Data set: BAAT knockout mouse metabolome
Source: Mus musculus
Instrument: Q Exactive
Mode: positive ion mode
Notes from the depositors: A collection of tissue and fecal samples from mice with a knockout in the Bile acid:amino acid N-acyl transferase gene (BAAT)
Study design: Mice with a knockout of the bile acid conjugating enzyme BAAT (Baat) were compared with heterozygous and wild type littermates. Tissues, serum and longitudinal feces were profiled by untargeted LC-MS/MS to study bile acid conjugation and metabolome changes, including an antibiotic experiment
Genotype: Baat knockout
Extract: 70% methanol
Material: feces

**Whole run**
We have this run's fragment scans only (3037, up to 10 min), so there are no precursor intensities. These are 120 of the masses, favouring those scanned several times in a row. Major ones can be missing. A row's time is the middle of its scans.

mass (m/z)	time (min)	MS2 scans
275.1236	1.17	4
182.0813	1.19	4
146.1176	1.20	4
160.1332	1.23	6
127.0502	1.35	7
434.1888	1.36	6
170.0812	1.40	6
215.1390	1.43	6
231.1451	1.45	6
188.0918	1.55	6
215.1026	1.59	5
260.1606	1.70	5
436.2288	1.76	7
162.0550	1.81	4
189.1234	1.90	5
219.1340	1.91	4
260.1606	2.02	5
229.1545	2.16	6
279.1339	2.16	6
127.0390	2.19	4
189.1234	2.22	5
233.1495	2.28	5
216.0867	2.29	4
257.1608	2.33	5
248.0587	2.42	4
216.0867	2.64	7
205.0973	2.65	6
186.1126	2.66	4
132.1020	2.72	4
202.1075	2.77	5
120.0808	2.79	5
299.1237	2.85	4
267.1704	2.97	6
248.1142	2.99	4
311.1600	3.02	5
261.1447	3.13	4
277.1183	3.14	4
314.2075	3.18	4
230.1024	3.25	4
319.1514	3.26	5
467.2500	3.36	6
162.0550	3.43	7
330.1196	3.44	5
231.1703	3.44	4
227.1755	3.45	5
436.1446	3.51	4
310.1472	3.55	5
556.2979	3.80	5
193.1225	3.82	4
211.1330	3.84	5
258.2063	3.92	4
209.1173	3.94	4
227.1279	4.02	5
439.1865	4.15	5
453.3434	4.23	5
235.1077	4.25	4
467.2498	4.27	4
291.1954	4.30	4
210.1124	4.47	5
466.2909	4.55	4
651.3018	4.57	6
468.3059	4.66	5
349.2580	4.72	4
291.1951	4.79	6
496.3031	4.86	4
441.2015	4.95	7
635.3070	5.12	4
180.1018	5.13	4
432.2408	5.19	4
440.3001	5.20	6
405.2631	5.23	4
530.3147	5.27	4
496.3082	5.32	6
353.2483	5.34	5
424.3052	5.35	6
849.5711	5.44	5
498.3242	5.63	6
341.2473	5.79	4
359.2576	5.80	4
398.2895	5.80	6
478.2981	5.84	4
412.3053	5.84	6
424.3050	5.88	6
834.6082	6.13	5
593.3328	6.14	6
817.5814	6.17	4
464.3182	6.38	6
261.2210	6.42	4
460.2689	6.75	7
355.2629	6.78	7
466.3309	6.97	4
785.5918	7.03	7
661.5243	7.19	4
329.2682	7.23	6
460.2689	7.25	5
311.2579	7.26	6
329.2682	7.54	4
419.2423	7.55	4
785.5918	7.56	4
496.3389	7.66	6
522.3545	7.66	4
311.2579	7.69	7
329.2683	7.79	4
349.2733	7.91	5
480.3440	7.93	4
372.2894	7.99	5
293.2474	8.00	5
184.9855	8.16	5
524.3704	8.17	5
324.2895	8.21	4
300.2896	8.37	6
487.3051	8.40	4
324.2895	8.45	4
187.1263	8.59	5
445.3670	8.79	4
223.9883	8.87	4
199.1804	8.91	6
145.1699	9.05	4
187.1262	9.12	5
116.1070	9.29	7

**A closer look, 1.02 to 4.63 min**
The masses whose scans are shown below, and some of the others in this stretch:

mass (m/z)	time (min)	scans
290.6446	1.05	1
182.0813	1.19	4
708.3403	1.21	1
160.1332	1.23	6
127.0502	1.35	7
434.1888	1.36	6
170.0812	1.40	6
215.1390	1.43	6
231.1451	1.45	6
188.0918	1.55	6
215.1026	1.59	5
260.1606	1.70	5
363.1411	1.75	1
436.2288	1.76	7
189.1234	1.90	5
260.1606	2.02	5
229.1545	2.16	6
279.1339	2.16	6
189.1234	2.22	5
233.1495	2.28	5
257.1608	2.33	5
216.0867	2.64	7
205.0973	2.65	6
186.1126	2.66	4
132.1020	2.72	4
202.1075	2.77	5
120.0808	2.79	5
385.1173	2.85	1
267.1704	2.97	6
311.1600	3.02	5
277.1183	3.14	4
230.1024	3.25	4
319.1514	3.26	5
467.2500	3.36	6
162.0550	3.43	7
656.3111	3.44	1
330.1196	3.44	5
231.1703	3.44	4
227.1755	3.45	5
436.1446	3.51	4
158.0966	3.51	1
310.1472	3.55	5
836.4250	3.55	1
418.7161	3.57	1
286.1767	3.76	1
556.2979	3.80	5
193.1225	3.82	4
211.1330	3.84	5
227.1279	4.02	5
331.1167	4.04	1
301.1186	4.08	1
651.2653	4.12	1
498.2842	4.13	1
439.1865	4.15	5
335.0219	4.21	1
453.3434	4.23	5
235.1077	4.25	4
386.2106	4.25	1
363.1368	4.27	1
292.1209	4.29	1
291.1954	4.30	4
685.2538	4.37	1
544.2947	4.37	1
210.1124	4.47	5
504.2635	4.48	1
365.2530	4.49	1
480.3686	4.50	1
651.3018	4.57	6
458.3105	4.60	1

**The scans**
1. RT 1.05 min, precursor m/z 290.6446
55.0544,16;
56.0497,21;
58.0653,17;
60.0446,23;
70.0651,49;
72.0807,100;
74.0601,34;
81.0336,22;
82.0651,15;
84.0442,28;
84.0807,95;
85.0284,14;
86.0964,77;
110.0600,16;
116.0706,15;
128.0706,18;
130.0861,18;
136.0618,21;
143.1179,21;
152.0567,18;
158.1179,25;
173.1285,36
By mass alone: 86.0964 C5H12N+, 85.0284 C4H5O2+, 84.0807 C5H10N+, 84.0442 C4H6NO+, 82.0651 C5H8N+, 81.0336 C5H5O+, 74.0601 C3H8NO+, 72.0807 C4H10N+, 70.0651 C4H8N+, 60.0446 C2H6NO+, 58.0653 C3H8N+, 56.0497 C3H6N+, 55.0544 C4H7+. Commonly read as 86.0964 (leucine or isoleucine immonium), 84.0807 (lysine or pipecolate immonium), 84.0442 (glutamate or glutamine fragment), though other structures fit. Formula: undetermined. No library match.

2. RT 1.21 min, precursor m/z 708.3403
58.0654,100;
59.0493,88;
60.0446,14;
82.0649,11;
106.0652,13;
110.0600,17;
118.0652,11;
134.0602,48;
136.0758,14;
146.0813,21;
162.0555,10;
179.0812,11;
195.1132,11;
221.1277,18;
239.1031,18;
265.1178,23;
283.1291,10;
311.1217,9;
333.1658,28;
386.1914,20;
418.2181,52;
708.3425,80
By mass alone: 146.0813 C6H12NO3+, 136.0758 C8H10NO+, 118.0652 C8H8N+, 110.0600 C6H8NO+, 106.0652 C7H8N+, 82.0649 C5H8N+, 60.0446 C2H6NO+, 59.0493 C3H7O+, 58.0654 C3H8N+. Formula: undetermined. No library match.

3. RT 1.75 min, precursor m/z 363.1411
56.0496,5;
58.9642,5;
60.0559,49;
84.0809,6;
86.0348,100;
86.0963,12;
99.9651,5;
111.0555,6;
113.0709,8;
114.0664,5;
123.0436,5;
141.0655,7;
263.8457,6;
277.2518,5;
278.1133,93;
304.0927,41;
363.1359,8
By mass alone: 141.0655 C6H9N2O2+, 123.0436 C7H7O2+, 114.0664 C4H8N3O+, 113.0709 C5H9N2O+, 111.0555 C5H7N2O+, 86.0963 C5H12N+, 84.0809 C5H10N+. Formula candidates: C15H19N6O5+, score 0.42. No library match.

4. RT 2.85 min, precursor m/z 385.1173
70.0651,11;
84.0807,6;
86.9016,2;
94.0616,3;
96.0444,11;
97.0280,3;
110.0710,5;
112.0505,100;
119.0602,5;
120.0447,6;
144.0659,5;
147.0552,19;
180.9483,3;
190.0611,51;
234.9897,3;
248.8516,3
Formula candidates: C15H21N4O6S+, score 0.56; C18H18ClN6O2+, score 0.36. Top candidate: [M+H]+ of C15H20N4O6S. Under C15H21N4O6S+: fragments: 190.0611 C9H8N3O2+, 147.0552 C8H7N2O+, 144.0659 C6H10NO3+, 120.0447 C7H6NO+, 119.0602 C7H7N2+, 112.0505 C4H6N3O+, 110.0710 C5H8N3+, 96.0444 C5H6NO+, 84.0807 C5H10N+, 70.0651 C4H8N+. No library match.

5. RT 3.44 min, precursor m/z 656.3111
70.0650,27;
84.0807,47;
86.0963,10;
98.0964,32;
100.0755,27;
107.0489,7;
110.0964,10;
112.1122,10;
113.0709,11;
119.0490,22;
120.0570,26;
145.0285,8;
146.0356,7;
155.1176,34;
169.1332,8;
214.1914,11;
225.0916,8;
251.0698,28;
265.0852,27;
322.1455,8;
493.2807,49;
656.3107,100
By mass alone: 169.1332 C9H17N2O+, 155.1176 C8H15N2O+, 113.0709 C5H9N2O+, 112.1122 C7H14N+, 110.0964 C7H12N+, 107.0489 C7H7O+, 100.0755 C5H10NO+, 98.0964 C6H12N+, 86.0963 C5H12N+, 84.0807 C5H10N+, 70.0650 C4H8N+. Commonly read as 86.0963 (leucine or isoleucine immonium), 84.0807 (lysine or pipecolate immonium), 70.0650 (proline immonium), though other structures fit. Formula candidates: C41H42N3O5+, score 0.18. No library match.

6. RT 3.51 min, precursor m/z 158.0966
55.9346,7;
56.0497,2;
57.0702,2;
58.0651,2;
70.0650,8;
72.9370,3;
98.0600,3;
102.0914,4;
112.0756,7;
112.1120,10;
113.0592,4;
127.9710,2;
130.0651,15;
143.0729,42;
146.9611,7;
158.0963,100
C11H12N+; most likely C11H11N as [M+H]+. No structure assigned. A better scan would help confirm this. Estimated probability 0.81.
Fragment ions: m/z 56.0497 C3H6N+ | m/z 58.0651 C3H8N+ | m/z 70.0650 C4H8N+ | m/z 130.0651 C9H8N+ | m/z 143.0729 C10H9N+• | m/z 158.0963 C11H12N+ (precursor)

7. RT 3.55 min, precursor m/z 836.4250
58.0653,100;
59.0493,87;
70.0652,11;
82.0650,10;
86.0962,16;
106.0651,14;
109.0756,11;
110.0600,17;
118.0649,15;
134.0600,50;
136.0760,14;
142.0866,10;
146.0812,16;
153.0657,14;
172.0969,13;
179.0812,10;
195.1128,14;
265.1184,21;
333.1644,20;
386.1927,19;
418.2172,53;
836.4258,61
By mass alone: 172.0969 C8H14NO3+, 153.0657 C7H9N2O2+, 146.0812 C6H12NO3+, 142.0866 C7H12NO2+, 136.0760 C8H10NO+, 118.0649 C8H8N+, 110.0600 C6H8NO+, 109.0756 C6H9N2+, 106.0651 C7H8N+, 86.0962 C5H12N+, 82.0650 C5H8N+, 70.0652 C4H8N+, 59.0493 C3H7O+, 58.0653 C3H8N+. Commonly read as 86.0962 (leucine or isoleucine immonium), though other structures fit. Formula: undetermined. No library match.

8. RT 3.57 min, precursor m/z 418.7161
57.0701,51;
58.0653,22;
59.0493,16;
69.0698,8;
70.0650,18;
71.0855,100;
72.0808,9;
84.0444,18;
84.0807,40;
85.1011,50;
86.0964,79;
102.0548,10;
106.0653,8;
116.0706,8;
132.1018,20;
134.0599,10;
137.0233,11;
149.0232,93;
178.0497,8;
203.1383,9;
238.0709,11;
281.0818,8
By mass alone: 132.1018 C6H14NO2+, 116.0706 C5H10NO2+, 106.0653 C7H8N+, 102.0548 C4H8NO2+, 86.0964 C5H12N+, 85.1011 C6H13+, 84.0807 C5H10N+, 84.0444 C4H6NO+, 72.0808 C4H10N+, 71.0855 C5H11+, 70.0650 C4H8N+, 69.0698 C5H9+, 59.0493 C3H7O+, 58.0653 C3H8N+, 57.0701 C4H9+. Commonly read as 86.0964 (leucine or isoleucine immonium), 84.0807 (lysine or pipecolate immonium), 84.0444 (glutamate or glutamine fragment), though other structures fit. Formula: undetermined. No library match.

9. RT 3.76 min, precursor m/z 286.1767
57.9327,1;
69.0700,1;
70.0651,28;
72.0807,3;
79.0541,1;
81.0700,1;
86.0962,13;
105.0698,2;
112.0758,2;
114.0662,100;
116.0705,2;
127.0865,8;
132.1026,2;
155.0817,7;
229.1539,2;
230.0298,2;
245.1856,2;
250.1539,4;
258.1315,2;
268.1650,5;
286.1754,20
Best ion formula, uncertain: C13H24N3O4+. A better scan would help confirm this. Estimated probability 0.64.
Fragment ions: m/z 70.0651 C4H8N+ | m/z 86.0962 C5H12N+ | m/z 114.0662 C4H8N3O+ | m/z 127.0865 C6H11N2O+ | m/z 155.0817 C7H11N2O2+ | m/z 268.1650 C13H22N3O3+ | m/z 286.1754 C13H24N3O4+ (precursor)
Structure candidates for C13H23N3O4 [M+H]+, most likely first: Gly-Ile-Pro, CCC(C)C(NC(=O)CN)C(=O)N1CCCC1C(=O)O (0.25) | none of these (0.75)

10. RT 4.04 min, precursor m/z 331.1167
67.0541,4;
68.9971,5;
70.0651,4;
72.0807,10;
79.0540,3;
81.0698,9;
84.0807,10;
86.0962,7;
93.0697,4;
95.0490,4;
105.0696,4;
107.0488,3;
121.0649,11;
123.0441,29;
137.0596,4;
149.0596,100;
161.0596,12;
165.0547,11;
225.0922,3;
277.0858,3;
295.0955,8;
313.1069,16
Losses from the precursor: H2O to 313.1069. By mass alone: 123.0441 C7H7O2+, 121.0649 C8H9O+, 86.0962 C5H12N+, 84.0807 C5H10N+, 81.0698 C6H9+, 72.0807 C4H10N+. Formula candidates: C13H20ClN4O4+, score 0.32. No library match.

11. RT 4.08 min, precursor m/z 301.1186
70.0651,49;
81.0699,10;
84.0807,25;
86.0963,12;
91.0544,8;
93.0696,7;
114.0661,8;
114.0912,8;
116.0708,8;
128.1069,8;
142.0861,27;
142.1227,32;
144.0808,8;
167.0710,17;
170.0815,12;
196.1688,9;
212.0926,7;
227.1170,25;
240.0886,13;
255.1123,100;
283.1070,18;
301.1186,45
Best ion formula, uncertain: C16H17N2O4+. A better scan would help confirm this. Estimated probability 0.77.
Fragment ions: m/z 70.0651 C4H8N+ | m/z 81.0699 C6H9+ | m/z 84.0807 C5H10N+ | m/z 91.0544 C7H7+ | m/z 93.0696 C7H9+ | m/z 114.0912 C6H12NO+ | m/z 116.0708 C5H10NO2+ | m/z 142.0861 C7H12NO2+ | m/z 144.0808 C10H10N+ | m/z 167.0710 C9H11O3+ | m/z 170.0815 C8H12NO3+ | m/z 227.1170 C14H15N2O+ | m/z 240.0886 C14H12N2O2+• | m/z 255.1123 C15H15N2O2+ | m/z 283.1070 C16H15N2O3+ | m/z 301.1186 C16H17N2O4+ (precursor)

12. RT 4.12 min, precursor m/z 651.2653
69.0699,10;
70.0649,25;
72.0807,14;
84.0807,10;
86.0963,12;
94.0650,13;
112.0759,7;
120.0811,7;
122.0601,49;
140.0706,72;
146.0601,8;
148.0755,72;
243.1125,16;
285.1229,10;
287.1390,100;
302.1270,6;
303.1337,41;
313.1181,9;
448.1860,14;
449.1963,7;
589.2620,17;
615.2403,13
C33H39N4O10+; most likely C33H38N4O10 as [M+H]+. No structure assigned. Estimated probability 0.79.
Fragment ions: m/z 69.0699 C5H9+ | m/z 70.0649 C4H8N+ | m/z 72.0807 C4H10N+ | m/z 84.0807 C5H10N+ | m/z 86.0963 C5H12N+ | m/z 94.0650 C6H8N+ | m/z 112.0759 C6H10NO+ | m/z 120.0811 C8H10N+ | m/z 122.0601 C7H8NO+ | m/z 140.0706 C7H10NO2+ | m/z 146.0601 C9H8NO+ | m/z 148.0755 C9H10NO+ | m/z 243.1125 C14H15N2O2+ | m/z 285.1229 C16H17N2O3+ | m/z 287.1390 C16H19N2O3+ | m/z 303.1337 C16H19N2O4+ | m/z 313.1181 C17H17N2O4+ | m/z 448.1860 C25H26N3O5+ | m/z 449.1963 C27H29O6+

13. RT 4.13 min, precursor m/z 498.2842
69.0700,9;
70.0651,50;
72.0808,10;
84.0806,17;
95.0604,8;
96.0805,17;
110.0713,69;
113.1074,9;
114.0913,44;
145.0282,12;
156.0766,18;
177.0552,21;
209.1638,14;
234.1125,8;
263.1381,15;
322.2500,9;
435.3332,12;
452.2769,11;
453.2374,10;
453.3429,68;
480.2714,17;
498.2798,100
By mass alone: 156.0766 C6H10N3O2+, 114.0913 C6H12NO+, 113.1074 C6H13N2+, 110.0713 C5H8N3+, 96.0805 C6H10N+, 95.0604 C5H7N2+, 84.0806 C5H10N+, 72.0808 C4H10N+, 70.0651 C4H8N+, 69.0700 C5H9+. Commonly read as 110.0713 (histidine immonium), 84.0806 (lysine or pipecolate immonium), 70.0651 (proline immonium), though other structures fit. Formula: undetermined. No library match.

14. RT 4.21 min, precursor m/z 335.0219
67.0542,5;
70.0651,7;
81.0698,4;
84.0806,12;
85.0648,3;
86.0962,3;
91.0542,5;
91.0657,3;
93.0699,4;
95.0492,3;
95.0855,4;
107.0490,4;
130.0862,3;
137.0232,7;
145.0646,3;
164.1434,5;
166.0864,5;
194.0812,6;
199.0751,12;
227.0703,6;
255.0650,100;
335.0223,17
Losses from the precursor: SO3 to 255.0650. By mass alone: 84.0806 C5H10N+, 70.0651 C4H8N+. Formula: undetermined. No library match.

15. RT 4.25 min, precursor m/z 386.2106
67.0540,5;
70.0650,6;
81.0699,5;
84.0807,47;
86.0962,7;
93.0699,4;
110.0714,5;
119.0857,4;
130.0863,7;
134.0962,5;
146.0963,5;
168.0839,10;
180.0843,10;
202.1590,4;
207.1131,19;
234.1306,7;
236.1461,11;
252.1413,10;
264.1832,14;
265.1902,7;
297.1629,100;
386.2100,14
Formula candidates: C18H32N3O4S+, score 0.63. Top candidate: [M+H]+ of C18H31N3O4S. Under C18H32N3O4S+: assigned product ions: 297.1629 C15H25N2O2S+, 265.1902 C15H25N2O2+, 252.1413 C14H22NOS+, 236.1461 C14H22NS+, 234.1306 C14H20NS+, 207.1131 C11H15N2O2+, 202.1590 C14H20N+, 180.0843 C10H14NS+, 168.0839 C9H14NS+, 146.0963 C10H12N+, 134.0962 C9H12N+, 130.0863 C6H12NO2+, 119.0857 C9H11+, 110.0714 C5H8N3+, 86.0962 C5H12N+, 84.0807 C5H10N+, 81.0699 C6H9+, 70.0650 C4H8N+, 67.0540 C5H7+. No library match.

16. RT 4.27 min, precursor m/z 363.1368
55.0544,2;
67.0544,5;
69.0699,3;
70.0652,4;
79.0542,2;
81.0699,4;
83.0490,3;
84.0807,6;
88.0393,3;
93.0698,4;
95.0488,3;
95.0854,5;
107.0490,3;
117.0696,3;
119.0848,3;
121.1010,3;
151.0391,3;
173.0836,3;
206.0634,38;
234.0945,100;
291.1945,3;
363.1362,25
Best ion formula, uncertain: C18H23N2O4S+. Estimated probability 0.82.
Fragment ions: m/z 67.0544 C5H7+ | m/z 70.0652 C4H8N+ | m/z 81.0699 C6H9+ | m/z 84.0807 C5H10N+ | m/z 93.0698 C7H9+ | m/z 95.0854 C7H11+ | m/z 206.0634 C11H12NOS+ | m/z 234.0945 C13H16NOS+ | m/z 363.1362 C18H23N2O4S+ (precursor)

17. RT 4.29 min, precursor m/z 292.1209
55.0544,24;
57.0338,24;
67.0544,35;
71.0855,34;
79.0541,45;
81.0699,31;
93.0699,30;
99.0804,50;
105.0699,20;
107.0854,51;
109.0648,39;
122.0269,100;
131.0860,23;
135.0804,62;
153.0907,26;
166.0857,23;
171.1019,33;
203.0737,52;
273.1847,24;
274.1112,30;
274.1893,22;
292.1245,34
Best ion formula, uncertain: C12H22NO5S+. Estimated probability 0.87.
Fragment ions: m/z 55.0544 C4H7+ | m/z 57.0338 C3H5O+ | m/z 67.0544 C5H7+ | m/z 71.0855 C5H11+ | m/z 79.0541 C6H7+ | m/z 81.0699 C6H9+ | m/z 93.0699 C7H9+ | m/z 99.0804 C6H11O+ | m/z 105.0699 C8H9+ | m/z 107.0854 C8H11+ | m/z 109.0648 C7H9O+ | m/z 122.0269 C3H8NO2S+ | m/z 131.0860 C10H11+ | m/z 135.0804 C9H11O+ | m/z 153.0907 C9H13O2+ | m/z 166.0857 C9H12NO2+ | m/z 171.1019 C9H15O3+ | m/z 203.0737 C9H15O3S+ | m/z 274.1112 C12H20NO4S+ | m/z 292.1245 C12H22NO5S+ (precursor)

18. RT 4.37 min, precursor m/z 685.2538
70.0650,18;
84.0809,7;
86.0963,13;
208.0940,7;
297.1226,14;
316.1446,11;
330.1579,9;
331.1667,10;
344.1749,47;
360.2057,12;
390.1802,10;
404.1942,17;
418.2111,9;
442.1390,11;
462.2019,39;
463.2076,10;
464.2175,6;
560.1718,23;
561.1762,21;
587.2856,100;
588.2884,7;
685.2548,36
C33H41N4O10S+; most likely C33H40N4O10S as [M+H]+. No structure assigned. Estimated probability 0.74. Class: Tetrapyrroles and derivatives.
Fragment ions: m/z 70.0650 C4H8N+ | m/z 84.0809 C5H10N+ | m/z 86.0963 C5H12N+ | m/z 316.1446 C20H18N3O+ | m/z 330.1579 C12H28NO7S+ | m/z 331.1667 C21H21N3O+• | m/z 344.1749 C22H22N3O+ | m/z 360.2057 C23H26N3O+ | m/z 442.1390 C25H20N3O5+ | m/z 462.2019 C26H28N3O5+ | m/z 464.2175 C26H30N3O5+ | m/z 560.1718 C31H30NO7S+ | m/z 561.1762 C31H29O10+ | m/z 587.2856 C33H39N4O6+ | m/z 685.2548 C33H41N4O10S+ (precursor)
Structure candidates for C33H40N4O10S [M+H]+, most likely first: CCC1=C(C)C(=CC2=NC(=Cc3[nH]c(CC4NC(=O)C(C)=C4C(C)OS(=O)(=O)O)c(C)c3CCC(=O)O)C(CCC(=O)O)=C2C)NC1=O (in silico) (0.10) | none of these (0.90)

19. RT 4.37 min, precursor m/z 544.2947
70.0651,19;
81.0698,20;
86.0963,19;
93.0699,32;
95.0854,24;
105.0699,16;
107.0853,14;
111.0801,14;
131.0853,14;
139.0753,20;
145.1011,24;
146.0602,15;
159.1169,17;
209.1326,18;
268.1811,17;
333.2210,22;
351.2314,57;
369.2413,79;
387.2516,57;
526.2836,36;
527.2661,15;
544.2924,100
Losses from the precursor: H2O to 526.2836. By mass alone: 159.1169 C12H15+, 145.1011 C11H13+, 139.0753 C8H11O2+, 131.0853 C10H11+, 111.0801 C7H11O+, 107.0853 C8H11+, 105.0699 C8H9+, 95.0854 C7H11+, 93.0699 C7H9+, 86.0963 C5H12N+, 81.0698 C6H9+, 70.0651 C4H8N+. Commonly read as 86.0963 (leucine or isoleucine immonium), 70.0651 (proline immonium), though other structures fit. Formula candidates: C27H46NO8S+, score 0.36. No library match.

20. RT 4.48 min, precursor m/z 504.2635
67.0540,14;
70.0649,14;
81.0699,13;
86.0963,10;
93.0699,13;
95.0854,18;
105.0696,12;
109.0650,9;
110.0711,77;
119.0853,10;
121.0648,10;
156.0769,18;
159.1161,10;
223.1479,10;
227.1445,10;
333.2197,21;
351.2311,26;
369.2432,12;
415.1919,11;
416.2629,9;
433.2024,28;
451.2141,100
By mass alone: 156.0769 C6H10N3O2+, 121.0648 C8H9O+, 119.0853 C9H11+, 110.0711 C5H8N3+, 109.0650 C7H9O+, 105.0696 C8H9+, 95.0854 C7H11+, 93.0699 C7H9+, 86.0963 C5H12N+, 81.0699 C6H9+, 70.0649 C4H8N+, 67.0540 C5H7+. Commonly read as 110.0711 (histidine immonium), though other structures fit. Formula: undetermined. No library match.

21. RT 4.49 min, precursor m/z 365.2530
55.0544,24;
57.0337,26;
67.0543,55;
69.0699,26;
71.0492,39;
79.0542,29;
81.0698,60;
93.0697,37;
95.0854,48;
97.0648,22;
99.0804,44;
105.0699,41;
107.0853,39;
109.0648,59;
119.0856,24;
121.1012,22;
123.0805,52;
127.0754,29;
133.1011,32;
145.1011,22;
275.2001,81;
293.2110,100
By mass alone: 145.1011 C11H13+, 133.1011 C10H13+, 127.0754 C7H11O2+, 123.0805 C8H11O+, 119.0856 C9H11+, 109.0648 C7H9O+, 107.0853 C8H11+, 105.0699 C8H9+, 99.0804 C6H11O+, 97.0648 C6H9O+, 95.0854 C7H11+, 93.0697 C7H9+, 81.0698 C6H9+, 79.0542 C6H7+, 71.0492 C4H7O+, 69.0699 C5H9+, 67.0543 C5H7+, 57.0337 C3H5O+, 55.0544 C4H7+. Formula: undetermined. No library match.

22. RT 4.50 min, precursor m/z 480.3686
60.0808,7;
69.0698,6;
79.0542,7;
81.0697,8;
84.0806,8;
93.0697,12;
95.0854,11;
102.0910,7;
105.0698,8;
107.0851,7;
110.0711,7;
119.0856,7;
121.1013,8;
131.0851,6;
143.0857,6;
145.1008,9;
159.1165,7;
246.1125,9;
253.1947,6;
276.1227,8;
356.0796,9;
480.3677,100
Best ion formula, uncertain: C28H50NO5+. A better scan would help confirm this. Estimated probability 0.81.
Fragment ions: m/z 60.0808 C3H10N+ | m/z 69.0698 C5H9+ | m/z 79.0542 C6H7+ | m/z 81.0697 C6H9+ | m/z 84.0806 C5H10N+ | m/z 93.0697 C7H9+ | m/z 95.0854 C7H11+ | m/z 102.0910 C5H12NO+ | m/z 105.0698 C8H9+ | m/z 107.0851 C8H11+ | m/z 119.0856 C9H11+ | m/z 131.0851 C10H11+ | m/z 143.0857 C11H11+ | m/z 145.1008 C11H13+ | m/z 159.1165 C12H15+ | m/z 246.1125 C14H16NO3+ | m/z 253.1947 C19H25+ | m/z 480.3677 C28H50NO5+ (precursor)

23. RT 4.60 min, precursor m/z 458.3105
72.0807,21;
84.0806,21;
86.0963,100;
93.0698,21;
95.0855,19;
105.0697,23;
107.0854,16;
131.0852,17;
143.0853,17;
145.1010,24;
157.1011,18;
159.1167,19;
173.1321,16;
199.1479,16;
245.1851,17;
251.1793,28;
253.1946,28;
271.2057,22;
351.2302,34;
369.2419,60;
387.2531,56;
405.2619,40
Best ion formula, uncertain: C24H44NO7+. Estimated probability 0.63. Class: Steroids and steroid derivatives.
Fragment ions: m/z 93.0698 C7H9+ | m/z 95.0855 C7H11+ | m/z 105.0697 C8H9+ | m/z 107.0854 C8H11+ | m/z 131.0852 C10H11+ | m/z 143.0853 C11H11+ | m/z 145.1010 C11H13+ | m/z 157.1011 C12H13+ | m/z 159.1167 C12H15+ | m/z 173.1321 C13H17+ | m/z 199.1479 C15H19+ | m/z 251.1793 C19H23+ | m/z 369.2419 C24H33O3+ | m/z 387.2531 C24H35O4+ | m/z 405.2619 C24H37O5+

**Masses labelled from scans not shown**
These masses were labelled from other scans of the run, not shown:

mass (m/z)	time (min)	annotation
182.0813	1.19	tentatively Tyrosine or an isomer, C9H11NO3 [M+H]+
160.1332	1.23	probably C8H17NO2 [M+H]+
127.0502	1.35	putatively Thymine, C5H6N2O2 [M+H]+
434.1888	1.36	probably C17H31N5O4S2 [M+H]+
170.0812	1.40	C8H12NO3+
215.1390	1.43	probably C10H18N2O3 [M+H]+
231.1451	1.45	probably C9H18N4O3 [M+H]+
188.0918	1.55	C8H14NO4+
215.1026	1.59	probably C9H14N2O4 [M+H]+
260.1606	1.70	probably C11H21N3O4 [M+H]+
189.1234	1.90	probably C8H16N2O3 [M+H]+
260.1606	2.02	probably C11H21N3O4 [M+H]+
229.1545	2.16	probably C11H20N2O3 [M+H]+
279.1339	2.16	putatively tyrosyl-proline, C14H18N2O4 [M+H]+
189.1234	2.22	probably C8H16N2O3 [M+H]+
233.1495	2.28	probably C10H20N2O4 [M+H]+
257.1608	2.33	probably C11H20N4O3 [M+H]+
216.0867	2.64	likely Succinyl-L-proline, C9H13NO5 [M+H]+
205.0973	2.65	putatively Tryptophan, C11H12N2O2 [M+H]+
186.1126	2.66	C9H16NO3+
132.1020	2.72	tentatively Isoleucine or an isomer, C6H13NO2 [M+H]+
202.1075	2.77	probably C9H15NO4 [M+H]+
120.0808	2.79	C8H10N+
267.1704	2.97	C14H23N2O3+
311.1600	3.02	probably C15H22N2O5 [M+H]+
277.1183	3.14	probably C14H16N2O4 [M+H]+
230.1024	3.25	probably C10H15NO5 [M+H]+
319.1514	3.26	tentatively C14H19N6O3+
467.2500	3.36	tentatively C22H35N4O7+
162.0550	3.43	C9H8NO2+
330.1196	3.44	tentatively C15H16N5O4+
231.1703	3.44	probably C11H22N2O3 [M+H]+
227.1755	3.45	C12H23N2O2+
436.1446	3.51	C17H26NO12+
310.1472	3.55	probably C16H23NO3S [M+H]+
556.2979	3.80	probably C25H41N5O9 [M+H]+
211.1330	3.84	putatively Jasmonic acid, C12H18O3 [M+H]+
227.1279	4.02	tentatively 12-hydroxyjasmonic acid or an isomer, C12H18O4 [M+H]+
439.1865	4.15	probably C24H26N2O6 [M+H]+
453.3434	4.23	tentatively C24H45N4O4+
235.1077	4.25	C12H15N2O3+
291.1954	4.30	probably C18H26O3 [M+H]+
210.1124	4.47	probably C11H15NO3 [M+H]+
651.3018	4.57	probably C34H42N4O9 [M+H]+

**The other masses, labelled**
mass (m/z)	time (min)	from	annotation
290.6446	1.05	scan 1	unlabelled
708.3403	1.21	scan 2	unlabelled
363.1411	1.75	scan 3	unlabelled
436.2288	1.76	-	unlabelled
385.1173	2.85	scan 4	unlabelled
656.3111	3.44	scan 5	unlabelled
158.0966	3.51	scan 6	probably C11H11N [M+H]+
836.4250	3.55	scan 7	unlabelled
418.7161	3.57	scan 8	unlabelled
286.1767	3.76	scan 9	tentatively C13H24N3O4+
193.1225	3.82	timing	probably [M+H-H2O]+ of the molecule that gives 211.1330 (putatively Jasmonic acid)
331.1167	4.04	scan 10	unlabelled
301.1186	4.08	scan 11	tentatively C16H17N2O4+
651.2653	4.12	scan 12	probably C33H38N4O10 [M+H]+
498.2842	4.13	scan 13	unlabelled
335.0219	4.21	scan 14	unlabelled
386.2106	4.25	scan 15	unlabelled
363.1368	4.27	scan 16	tentatively C18H23N2O4S+
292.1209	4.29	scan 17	tentatively C12H22NO5S+
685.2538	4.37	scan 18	probably C33H40N4O10S [M+H]+
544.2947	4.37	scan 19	unlabelled
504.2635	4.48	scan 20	unlabelled
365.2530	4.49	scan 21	unlabelled
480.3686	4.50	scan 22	tentatively C28H50NO5+
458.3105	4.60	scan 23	tentatively C24H44NO7+

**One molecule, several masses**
- At 3.84 min, 2 masses probably come from one molecule, putatively Jasmonic acid (C12H18O3): 211.1330 [M+H]+ and 193.1225 [M+H-H2O]+.